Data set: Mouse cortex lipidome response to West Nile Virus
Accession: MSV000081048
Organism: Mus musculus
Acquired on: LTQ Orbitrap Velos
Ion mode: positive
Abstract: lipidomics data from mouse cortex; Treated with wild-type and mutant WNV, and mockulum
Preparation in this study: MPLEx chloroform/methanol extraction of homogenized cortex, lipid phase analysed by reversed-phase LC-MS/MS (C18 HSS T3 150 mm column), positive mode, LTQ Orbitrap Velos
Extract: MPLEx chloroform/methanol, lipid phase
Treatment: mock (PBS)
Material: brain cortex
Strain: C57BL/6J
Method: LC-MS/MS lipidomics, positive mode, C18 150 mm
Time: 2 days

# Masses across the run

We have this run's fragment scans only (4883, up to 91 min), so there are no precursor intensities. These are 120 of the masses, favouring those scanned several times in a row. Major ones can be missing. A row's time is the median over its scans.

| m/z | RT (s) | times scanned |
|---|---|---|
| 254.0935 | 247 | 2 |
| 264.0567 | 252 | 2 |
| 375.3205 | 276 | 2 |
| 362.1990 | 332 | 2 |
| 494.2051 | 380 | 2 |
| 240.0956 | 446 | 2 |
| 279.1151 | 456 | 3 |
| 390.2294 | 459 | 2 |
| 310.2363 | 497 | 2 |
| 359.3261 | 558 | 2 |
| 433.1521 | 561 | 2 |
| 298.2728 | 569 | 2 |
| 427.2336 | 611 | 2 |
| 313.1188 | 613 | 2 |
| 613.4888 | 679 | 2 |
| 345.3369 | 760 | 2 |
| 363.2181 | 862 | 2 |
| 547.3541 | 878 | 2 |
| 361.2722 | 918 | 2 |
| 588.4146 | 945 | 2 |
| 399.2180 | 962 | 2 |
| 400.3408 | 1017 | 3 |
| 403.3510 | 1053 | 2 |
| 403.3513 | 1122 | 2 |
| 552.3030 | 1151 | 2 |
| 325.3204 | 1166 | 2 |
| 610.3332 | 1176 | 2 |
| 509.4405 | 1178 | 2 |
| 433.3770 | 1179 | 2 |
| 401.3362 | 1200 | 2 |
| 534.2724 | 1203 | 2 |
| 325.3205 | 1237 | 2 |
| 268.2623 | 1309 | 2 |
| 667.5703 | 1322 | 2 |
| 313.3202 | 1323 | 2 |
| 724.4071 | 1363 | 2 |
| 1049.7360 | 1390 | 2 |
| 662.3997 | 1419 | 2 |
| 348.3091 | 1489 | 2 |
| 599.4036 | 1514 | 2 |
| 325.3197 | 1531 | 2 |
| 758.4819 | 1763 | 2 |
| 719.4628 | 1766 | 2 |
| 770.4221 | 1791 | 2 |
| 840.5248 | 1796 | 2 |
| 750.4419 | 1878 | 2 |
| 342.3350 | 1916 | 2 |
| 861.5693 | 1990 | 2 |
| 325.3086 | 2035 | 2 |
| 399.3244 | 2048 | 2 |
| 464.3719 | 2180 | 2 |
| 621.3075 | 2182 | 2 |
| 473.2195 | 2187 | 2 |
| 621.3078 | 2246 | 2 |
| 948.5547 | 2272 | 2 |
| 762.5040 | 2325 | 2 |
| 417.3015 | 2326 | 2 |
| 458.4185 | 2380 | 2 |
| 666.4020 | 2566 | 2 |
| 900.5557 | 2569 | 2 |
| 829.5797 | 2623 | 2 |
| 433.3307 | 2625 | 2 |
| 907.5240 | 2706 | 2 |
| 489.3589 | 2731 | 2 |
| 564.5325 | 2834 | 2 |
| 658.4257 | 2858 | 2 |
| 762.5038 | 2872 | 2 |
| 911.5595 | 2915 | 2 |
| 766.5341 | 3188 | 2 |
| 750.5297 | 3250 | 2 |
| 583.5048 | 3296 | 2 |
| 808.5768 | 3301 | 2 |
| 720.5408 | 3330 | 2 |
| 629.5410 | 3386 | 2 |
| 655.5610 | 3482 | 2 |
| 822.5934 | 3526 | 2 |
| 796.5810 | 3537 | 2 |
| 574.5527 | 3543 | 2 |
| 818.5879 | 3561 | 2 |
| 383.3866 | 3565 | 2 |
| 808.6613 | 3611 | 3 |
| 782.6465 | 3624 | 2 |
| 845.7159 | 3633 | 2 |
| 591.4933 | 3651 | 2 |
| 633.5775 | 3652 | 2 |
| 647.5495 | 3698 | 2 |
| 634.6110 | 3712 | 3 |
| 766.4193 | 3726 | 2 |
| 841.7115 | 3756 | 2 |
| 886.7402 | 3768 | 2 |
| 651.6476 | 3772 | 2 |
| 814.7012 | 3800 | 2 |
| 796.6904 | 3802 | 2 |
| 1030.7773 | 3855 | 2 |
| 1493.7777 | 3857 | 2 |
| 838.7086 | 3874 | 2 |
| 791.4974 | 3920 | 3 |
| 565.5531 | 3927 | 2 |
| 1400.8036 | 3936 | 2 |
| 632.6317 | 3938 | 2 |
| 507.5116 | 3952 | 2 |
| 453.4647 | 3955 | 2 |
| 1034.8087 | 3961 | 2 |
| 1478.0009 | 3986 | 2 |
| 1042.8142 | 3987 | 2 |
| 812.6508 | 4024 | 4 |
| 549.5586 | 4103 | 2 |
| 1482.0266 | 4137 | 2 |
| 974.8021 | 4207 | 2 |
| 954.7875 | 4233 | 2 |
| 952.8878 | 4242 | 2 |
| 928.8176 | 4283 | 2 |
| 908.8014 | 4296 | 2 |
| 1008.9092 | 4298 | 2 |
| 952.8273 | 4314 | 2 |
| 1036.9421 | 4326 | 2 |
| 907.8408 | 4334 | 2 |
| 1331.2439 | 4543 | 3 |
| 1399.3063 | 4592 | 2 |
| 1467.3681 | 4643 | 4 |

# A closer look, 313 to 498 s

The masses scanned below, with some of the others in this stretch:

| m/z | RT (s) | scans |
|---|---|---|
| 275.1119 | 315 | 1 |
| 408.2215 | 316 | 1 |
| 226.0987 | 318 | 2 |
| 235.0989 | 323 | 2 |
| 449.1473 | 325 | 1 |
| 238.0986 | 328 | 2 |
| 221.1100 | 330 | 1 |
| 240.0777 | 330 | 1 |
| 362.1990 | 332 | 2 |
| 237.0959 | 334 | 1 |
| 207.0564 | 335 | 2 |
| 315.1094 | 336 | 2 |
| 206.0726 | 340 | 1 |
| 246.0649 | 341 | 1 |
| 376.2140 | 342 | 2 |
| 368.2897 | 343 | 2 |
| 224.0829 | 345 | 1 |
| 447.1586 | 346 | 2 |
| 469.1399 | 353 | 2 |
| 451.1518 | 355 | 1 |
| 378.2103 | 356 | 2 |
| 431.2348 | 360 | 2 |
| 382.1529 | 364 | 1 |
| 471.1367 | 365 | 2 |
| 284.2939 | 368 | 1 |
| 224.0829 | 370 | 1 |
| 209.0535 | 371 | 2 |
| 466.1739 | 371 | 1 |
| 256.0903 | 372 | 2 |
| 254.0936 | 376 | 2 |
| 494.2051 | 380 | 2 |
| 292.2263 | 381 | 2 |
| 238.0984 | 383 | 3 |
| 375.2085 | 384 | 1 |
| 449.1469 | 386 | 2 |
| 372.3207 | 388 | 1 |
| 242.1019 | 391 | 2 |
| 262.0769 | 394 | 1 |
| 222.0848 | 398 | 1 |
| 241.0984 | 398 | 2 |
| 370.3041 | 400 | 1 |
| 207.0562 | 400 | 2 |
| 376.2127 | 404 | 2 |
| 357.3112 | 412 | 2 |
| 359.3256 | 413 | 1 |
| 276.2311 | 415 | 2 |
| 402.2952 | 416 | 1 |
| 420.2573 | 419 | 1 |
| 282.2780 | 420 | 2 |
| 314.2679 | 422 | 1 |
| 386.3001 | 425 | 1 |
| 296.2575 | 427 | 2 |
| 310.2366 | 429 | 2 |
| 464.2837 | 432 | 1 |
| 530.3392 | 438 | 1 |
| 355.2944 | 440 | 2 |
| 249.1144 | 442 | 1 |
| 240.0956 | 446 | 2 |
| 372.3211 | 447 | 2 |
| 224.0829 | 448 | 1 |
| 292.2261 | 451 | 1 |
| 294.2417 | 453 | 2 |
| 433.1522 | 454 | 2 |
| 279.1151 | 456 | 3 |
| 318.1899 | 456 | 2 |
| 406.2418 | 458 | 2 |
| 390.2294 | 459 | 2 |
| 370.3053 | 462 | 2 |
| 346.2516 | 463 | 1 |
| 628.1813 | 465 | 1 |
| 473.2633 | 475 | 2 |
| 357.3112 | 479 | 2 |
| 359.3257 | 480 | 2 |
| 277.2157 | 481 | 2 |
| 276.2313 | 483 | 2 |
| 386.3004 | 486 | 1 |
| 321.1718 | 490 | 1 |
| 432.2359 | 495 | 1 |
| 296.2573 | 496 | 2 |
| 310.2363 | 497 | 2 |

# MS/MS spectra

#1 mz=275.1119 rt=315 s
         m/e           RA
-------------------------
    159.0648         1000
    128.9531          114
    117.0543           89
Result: Ion formula probably C12H19O7+. Estimated probability 0.70.
Ranked candidates for C12H18O7 [M+H]+:
- 25% 2,3-diacetyloxypropyl 4-oxopentanoate, CC(=O)CCC(=O)OCC(COC(C)=O)OC(C)=O
- 9% CC(=O)CCC(=O)OC(COC(C)=O)COC(C)=O (in silico)
- 66% not listed
Assigned peaks:
- 159.0648 C7H11O4+
- 117.0543 C5H9O3+

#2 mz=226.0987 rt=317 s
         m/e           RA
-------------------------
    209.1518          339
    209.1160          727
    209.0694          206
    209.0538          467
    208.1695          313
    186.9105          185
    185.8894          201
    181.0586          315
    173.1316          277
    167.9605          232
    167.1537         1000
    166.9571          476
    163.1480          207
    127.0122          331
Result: Ion formula probably C12H17ClNO+. Another ion of the same compound would help confirm this.

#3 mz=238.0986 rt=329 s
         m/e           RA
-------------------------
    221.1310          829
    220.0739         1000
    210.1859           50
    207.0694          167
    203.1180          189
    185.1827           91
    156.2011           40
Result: The ion is C13H17ClNO+. A better scan would help confirm this. Much of the strong signal is not assigned to this ion.

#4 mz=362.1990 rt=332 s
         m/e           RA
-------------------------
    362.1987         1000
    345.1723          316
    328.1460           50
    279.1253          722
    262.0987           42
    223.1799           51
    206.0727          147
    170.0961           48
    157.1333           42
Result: Mass differences fit NH3 to 345.1723. By mass alone: 170.0961 C12H12N+, 157.1333 C8H17N2O+. Candidate ion formulas, none certain: C20H29ClN3O+, score 0.30. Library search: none.

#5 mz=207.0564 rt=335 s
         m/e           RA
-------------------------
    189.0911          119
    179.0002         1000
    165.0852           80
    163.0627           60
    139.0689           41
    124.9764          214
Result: The ion is C12H12ClO+. A better scan would help confirm this. Much of the strong signal is not assigned to this ion.

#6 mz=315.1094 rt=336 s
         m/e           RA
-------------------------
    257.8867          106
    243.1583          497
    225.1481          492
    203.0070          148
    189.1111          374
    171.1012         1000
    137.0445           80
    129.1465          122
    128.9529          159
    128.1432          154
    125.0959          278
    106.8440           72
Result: By mass alone: 128.1432 C8H18N+, 125.0959 C8H13O+. No formula scored well. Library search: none.

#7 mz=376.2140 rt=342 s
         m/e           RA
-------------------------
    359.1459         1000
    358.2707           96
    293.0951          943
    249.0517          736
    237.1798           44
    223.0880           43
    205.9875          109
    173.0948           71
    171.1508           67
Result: Ion formula probably C21H31ClN3O+. A better scan would help confirm this. Much of the strong signal is not assigned to this ion.

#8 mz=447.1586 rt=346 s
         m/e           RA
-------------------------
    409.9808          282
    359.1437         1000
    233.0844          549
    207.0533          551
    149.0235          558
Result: Likely Norketamine, NC1(c2ccccc2Cl)CCCCC1=O (C12H14ClNO, [2M+H]+). Estimated probability 0.81. Likely class: Benzene and substituted derivatives. Another ion of the same compound would help confirm this.
Assigned peaks:
- 359.1437 C24H22ClN+•

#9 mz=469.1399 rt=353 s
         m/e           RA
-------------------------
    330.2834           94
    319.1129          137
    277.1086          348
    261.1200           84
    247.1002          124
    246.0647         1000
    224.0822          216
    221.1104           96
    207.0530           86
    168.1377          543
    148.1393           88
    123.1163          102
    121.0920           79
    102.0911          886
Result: By mass alone: 123.1163 C9H15+, 102.0911 C5H12NO+. No formula scored well. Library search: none.

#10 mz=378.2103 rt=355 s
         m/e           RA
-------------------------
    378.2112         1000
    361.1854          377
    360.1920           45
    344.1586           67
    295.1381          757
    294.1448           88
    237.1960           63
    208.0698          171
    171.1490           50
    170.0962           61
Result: Mass differences fit NH3 to 361.1854. By mass alone: 171.1490 C9H19N2O+, 170.0962 C12H12N+. Candidate ion formulas, none certain: C16H29N5NaO4+, score 0.10. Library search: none.

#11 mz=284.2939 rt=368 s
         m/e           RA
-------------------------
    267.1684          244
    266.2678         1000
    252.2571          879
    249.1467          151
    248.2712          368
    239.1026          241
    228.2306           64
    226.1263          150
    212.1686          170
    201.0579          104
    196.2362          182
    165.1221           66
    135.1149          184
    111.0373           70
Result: Ion formula probably C18H38NO+.

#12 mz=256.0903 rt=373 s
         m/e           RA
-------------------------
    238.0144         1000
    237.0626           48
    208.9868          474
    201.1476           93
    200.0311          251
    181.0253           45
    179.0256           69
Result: Ion formula probably C13H17ClNO2+. The selected precursor is its M+2 isotope peak.

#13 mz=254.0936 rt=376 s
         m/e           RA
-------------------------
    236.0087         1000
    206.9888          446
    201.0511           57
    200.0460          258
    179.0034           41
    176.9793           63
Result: The ion is C13H17ClNO2+. A better scan would help confirm this. Much of the strong signal is not assigned to this ion.

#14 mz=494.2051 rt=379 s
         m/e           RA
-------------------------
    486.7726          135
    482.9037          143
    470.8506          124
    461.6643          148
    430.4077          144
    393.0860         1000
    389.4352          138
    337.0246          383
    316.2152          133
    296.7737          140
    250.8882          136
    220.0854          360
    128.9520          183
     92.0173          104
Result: Candidate ion formulas, none certain: C21H38NO8P2+, score 0.10. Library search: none.

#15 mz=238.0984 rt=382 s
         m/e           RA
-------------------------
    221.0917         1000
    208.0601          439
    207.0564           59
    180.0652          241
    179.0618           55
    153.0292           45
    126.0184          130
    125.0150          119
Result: The ion is C13H17ClNO+. Much of the strong signal is not assigned to this ion.

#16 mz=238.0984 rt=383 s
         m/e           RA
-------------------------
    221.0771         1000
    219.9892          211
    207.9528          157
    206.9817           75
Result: The ion is C13H17ClNO+. A better scan would help confirm this. Much of the strong signal is not assigned to this ion.

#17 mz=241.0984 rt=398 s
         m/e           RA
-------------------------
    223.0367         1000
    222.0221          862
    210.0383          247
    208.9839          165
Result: Reads as iron adduct ion (FeC10H21N2O+). A better scan would help confirm this. Estimated probability 0.88.

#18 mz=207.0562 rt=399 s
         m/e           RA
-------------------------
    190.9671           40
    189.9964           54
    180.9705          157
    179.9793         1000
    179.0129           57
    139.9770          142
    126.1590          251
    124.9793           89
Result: The ion is C12H12ClO+. A better scan would help confirm this. Much of the strong signal is not assigned to this ion.

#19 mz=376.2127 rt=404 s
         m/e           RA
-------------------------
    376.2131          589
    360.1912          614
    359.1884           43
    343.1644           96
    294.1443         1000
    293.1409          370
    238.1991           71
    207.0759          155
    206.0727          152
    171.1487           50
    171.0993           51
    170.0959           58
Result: Ion formula probably C21H31ClN3O+. A better scan would help confirm this. Much of the strong signal is not assigned to this ion.

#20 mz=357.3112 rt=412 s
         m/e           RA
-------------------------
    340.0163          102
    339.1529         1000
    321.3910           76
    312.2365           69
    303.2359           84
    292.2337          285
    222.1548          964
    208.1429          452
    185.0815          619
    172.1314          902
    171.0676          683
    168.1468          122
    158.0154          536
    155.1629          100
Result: Ion formula probably C20H41N2O3+. A better scan would help confirm this. Much of the strong signal is not assigned to this ion.

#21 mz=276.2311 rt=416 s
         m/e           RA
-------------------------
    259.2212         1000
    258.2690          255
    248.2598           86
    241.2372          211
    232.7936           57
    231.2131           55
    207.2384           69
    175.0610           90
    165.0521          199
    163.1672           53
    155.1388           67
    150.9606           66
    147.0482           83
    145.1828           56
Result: The ion is C18H30NO+. A better scan would help confirm this. Much of the strong signal is not assigned to this ion.

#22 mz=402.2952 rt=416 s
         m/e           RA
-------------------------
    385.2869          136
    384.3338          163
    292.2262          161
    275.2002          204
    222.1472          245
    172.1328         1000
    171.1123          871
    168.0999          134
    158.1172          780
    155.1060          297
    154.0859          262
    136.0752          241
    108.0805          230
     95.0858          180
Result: By mass alone: 158.1172 C8H16NO2+, 154.0859 C8H12NO2+, 108.0805 C7H10N+, 95.0858 C7H11+. No formula scored well. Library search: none.

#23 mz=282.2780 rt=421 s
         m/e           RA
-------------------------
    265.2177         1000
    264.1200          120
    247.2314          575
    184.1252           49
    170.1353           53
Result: Ion formula probably C18H36NO+. Much of the strong signal is not assigned to this ion.

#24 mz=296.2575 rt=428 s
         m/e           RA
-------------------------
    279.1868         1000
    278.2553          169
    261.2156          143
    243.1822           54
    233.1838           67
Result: Ion formula probably C18H34NO2+. Another ion of the same compound would help confirm this. Much of the strong signal is not assigned to this ion.

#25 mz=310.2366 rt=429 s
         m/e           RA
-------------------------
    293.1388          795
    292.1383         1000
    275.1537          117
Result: The ion is C18H32NO3+. A better scan would help confirm this. Much of the strong signal is not assigned to this ion.

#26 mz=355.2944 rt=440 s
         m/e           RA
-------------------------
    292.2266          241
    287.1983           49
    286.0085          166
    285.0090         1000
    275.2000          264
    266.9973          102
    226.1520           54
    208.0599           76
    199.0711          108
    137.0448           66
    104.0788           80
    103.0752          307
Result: Reads as siloxane background ion. Estimated probability 0.95.

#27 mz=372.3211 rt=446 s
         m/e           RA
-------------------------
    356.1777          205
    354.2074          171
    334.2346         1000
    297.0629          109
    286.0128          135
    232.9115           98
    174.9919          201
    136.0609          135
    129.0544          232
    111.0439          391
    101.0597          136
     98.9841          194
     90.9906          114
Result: By mass alone: 129.0544 C6H9O3+, 111.0439 C6H7O2+, 101.0597 C5H9O2+. No formula scored well. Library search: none.

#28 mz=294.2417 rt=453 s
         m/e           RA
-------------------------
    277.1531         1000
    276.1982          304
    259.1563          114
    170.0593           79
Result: The ion is C18H32NO2+. A better scan would help confirm this. Much of the strong signal is not assigned to this ion.

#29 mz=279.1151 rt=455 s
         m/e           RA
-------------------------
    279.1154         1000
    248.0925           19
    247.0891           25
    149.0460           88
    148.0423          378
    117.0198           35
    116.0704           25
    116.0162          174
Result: Candidate ion formulas, none certain: C14H19N2O2S+, score 0.81. The first would be C14H18N2O2S as [M+H]+. If C14H19N2O2S+: fragment formulas: 247.0891 C13H15N2OS+, 148.0423 C5H10NO2S+, 116.0704 C5H10NO2+, 116.0162 C4H6NOS+. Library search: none.

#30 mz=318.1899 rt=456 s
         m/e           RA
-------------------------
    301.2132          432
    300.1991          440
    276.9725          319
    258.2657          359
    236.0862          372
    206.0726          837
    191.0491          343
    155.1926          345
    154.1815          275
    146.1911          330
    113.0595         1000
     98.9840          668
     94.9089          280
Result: Ion formula probably C15H28NO6+. A better scan would help confirm this.

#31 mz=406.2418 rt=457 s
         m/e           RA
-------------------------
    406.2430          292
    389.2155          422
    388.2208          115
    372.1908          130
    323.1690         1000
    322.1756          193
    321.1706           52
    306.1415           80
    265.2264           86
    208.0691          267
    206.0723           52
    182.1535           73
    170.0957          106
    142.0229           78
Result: Mass differences fit NH3 to 389.2155. By mass alone: 170.0957 C12H12N+. No formula scored well. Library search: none.

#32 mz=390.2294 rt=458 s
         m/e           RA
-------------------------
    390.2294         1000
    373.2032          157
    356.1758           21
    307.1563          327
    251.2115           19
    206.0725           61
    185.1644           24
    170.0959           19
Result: Mass differences fit NH3 to 373.2032. Candidate ion formulas, none certain: C22H33ClN3O+, score 0.57. The first would be C22H32ClN3O as [M+H]+. If C22H33ClN3O+: assigned ions: 373.2032 C22H30ClN2O+, 307.1563 C17H24ClN2O+, 251.2115 C15H27N2O+, 206.0725 C12H13ClN+, 185.1644 C10H21N2O+, 170.0959 C12H12N+. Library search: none.

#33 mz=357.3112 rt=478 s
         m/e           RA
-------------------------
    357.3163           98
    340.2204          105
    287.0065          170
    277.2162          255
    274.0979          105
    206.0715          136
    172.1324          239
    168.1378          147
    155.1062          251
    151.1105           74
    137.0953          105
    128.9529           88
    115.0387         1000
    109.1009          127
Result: By mass alone: 115.0387 C5H7O3+, 109.1009 C8H13+. Candidate ion formulas, none certain: C20H41N2O3+, score 0.09. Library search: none.

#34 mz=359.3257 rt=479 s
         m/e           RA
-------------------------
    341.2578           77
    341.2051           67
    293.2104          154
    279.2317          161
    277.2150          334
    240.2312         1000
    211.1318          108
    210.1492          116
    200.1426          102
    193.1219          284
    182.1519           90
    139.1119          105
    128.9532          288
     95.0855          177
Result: By mass alone: 139.1119 C9H15O+, 95.0855 C7H11+. No formula scored well. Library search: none.

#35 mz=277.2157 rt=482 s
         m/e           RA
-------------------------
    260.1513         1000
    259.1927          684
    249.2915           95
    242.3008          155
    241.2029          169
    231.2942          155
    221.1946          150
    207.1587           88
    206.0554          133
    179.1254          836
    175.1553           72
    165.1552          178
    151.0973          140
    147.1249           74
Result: Ion formula probably C18H29O2+. A better scan would help confirm this. Much of the strong signal is not assigned to this ion.

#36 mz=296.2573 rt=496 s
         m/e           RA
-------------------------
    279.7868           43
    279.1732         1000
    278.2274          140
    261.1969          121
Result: The ion is C18H34NO2+. A better scan would help confirm this. Much of the strong signal is not assigned to this ion.

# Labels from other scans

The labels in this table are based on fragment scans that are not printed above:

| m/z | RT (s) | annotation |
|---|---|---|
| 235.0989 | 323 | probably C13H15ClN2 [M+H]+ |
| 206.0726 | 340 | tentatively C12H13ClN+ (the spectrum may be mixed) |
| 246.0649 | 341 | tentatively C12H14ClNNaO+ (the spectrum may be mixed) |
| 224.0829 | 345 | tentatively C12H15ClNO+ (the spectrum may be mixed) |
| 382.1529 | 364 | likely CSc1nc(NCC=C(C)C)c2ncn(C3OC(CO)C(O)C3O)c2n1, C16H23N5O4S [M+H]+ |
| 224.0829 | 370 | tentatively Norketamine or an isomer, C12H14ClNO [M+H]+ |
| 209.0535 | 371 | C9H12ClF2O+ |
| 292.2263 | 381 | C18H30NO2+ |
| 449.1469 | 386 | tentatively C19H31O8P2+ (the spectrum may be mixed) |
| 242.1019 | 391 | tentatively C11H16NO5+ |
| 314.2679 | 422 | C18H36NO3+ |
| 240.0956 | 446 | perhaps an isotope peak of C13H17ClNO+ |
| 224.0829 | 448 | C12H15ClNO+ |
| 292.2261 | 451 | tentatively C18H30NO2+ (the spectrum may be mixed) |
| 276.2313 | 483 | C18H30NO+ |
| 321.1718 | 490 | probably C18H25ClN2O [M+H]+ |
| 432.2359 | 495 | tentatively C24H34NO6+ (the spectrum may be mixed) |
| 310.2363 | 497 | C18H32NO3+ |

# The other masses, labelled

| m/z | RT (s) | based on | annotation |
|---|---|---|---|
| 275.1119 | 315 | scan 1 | tentatively C12H19O7+ |
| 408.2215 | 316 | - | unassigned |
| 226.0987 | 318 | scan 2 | tentatively C12H17ClNO+ |
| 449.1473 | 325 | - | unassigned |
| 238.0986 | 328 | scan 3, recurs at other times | probably C13H17ClNO+ (the spectrum may be mixed) (perhaps background, or a peak's tail) |
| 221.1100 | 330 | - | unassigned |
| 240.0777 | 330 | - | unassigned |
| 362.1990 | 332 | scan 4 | unassigned |
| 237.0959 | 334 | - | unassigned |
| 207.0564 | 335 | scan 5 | probably C12H12ClO+ (the spectrum may be mixed) |
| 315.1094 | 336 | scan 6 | unassigned |
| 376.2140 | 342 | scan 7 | tentatively C21H31ClN3O+ (the spectrum may be mixed) |
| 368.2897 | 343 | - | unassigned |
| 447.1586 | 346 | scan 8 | likely Norketamine, C12H14ClNO [2M+H]+ |
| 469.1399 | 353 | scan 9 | unassigned |
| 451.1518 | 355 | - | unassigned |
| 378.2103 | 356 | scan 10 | unassigned |
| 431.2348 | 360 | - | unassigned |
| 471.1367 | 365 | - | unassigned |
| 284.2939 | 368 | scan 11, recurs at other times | tentatively C18H38NO+ (perhaps background, or a peak's tail) |
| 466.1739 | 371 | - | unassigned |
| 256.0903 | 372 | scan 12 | perhaps an isotope peak of C13H17ClNO2+ |
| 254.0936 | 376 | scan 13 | probably C13H17ClNO2+ (the spectrum may be mixed) |
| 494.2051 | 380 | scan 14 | unassigned |
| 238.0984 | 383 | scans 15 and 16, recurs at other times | probably C13H17ClNO+ (the spectrum may be mixed) (perhaps background, or a peak's tail) |
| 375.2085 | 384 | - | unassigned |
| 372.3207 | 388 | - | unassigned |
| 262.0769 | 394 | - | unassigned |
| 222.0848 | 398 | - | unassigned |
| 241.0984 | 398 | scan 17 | probably an iron adduct ion |
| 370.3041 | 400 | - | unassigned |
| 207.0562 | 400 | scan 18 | probably C12H12ClO+ (the spectrum may be mixed) |
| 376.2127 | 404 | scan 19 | tentatively C21H31ClN3O+ (the spectrum may be mixed) |
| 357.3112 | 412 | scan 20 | tentatively C20H41N2O3+ (the spectrum may be mixed) |
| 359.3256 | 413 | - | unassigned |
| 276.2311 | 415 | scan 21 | probably C18H30NO+ (the spectrum may be mixed) |
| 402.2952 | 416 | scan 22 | unassigned |
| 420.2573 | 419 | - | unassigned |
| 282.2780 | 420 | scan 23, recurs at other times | tentatively C18H36NO+ (the spectrum may be mixed) (perhaps background, or a peak's tail) |
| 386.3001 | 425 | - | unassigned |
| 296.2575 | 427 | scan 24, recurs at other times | tentatively C18H34NO2+ (the spectrum may be mixed) (perhaps background, or a peak's tail) |
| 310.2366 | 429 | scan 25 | probably C18H32NO3+ (the spectrum may be mixed) |
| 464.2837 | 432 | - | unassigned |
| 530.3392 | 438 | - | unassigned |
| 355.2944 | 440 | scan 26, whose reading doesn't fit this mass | unassigned |
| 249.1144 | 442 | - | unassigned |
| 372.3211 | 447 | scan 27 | unassigned |
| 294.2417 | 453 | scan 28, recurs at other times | probably C18H32NO2+ (the spectrum may be mixed) (perhaps background, or a peak's tail) |
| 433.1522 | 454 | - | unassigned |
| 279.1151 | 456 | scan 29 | unassigned |
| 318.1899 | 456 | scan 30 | tentatively C15H28NO6+ |
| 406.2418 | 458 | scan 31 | unassigned |
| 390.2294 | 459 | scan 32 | unassigned |
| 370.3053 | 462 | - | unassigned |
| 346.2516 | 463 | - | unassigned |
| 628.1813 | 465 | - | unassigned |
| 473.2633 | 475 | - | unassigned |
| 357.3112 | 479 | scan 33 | unassigned |
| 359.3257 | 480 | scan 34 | unassigned |
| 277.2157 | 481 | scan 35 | tentatively C18H29O2+ (the spectrum may be mixed) |
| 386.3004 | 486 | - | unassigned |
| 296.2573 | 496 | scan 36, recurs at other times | probably C18H34NO2+ (the spectrum may be mixed) (perhaps background, or a peak's tail) |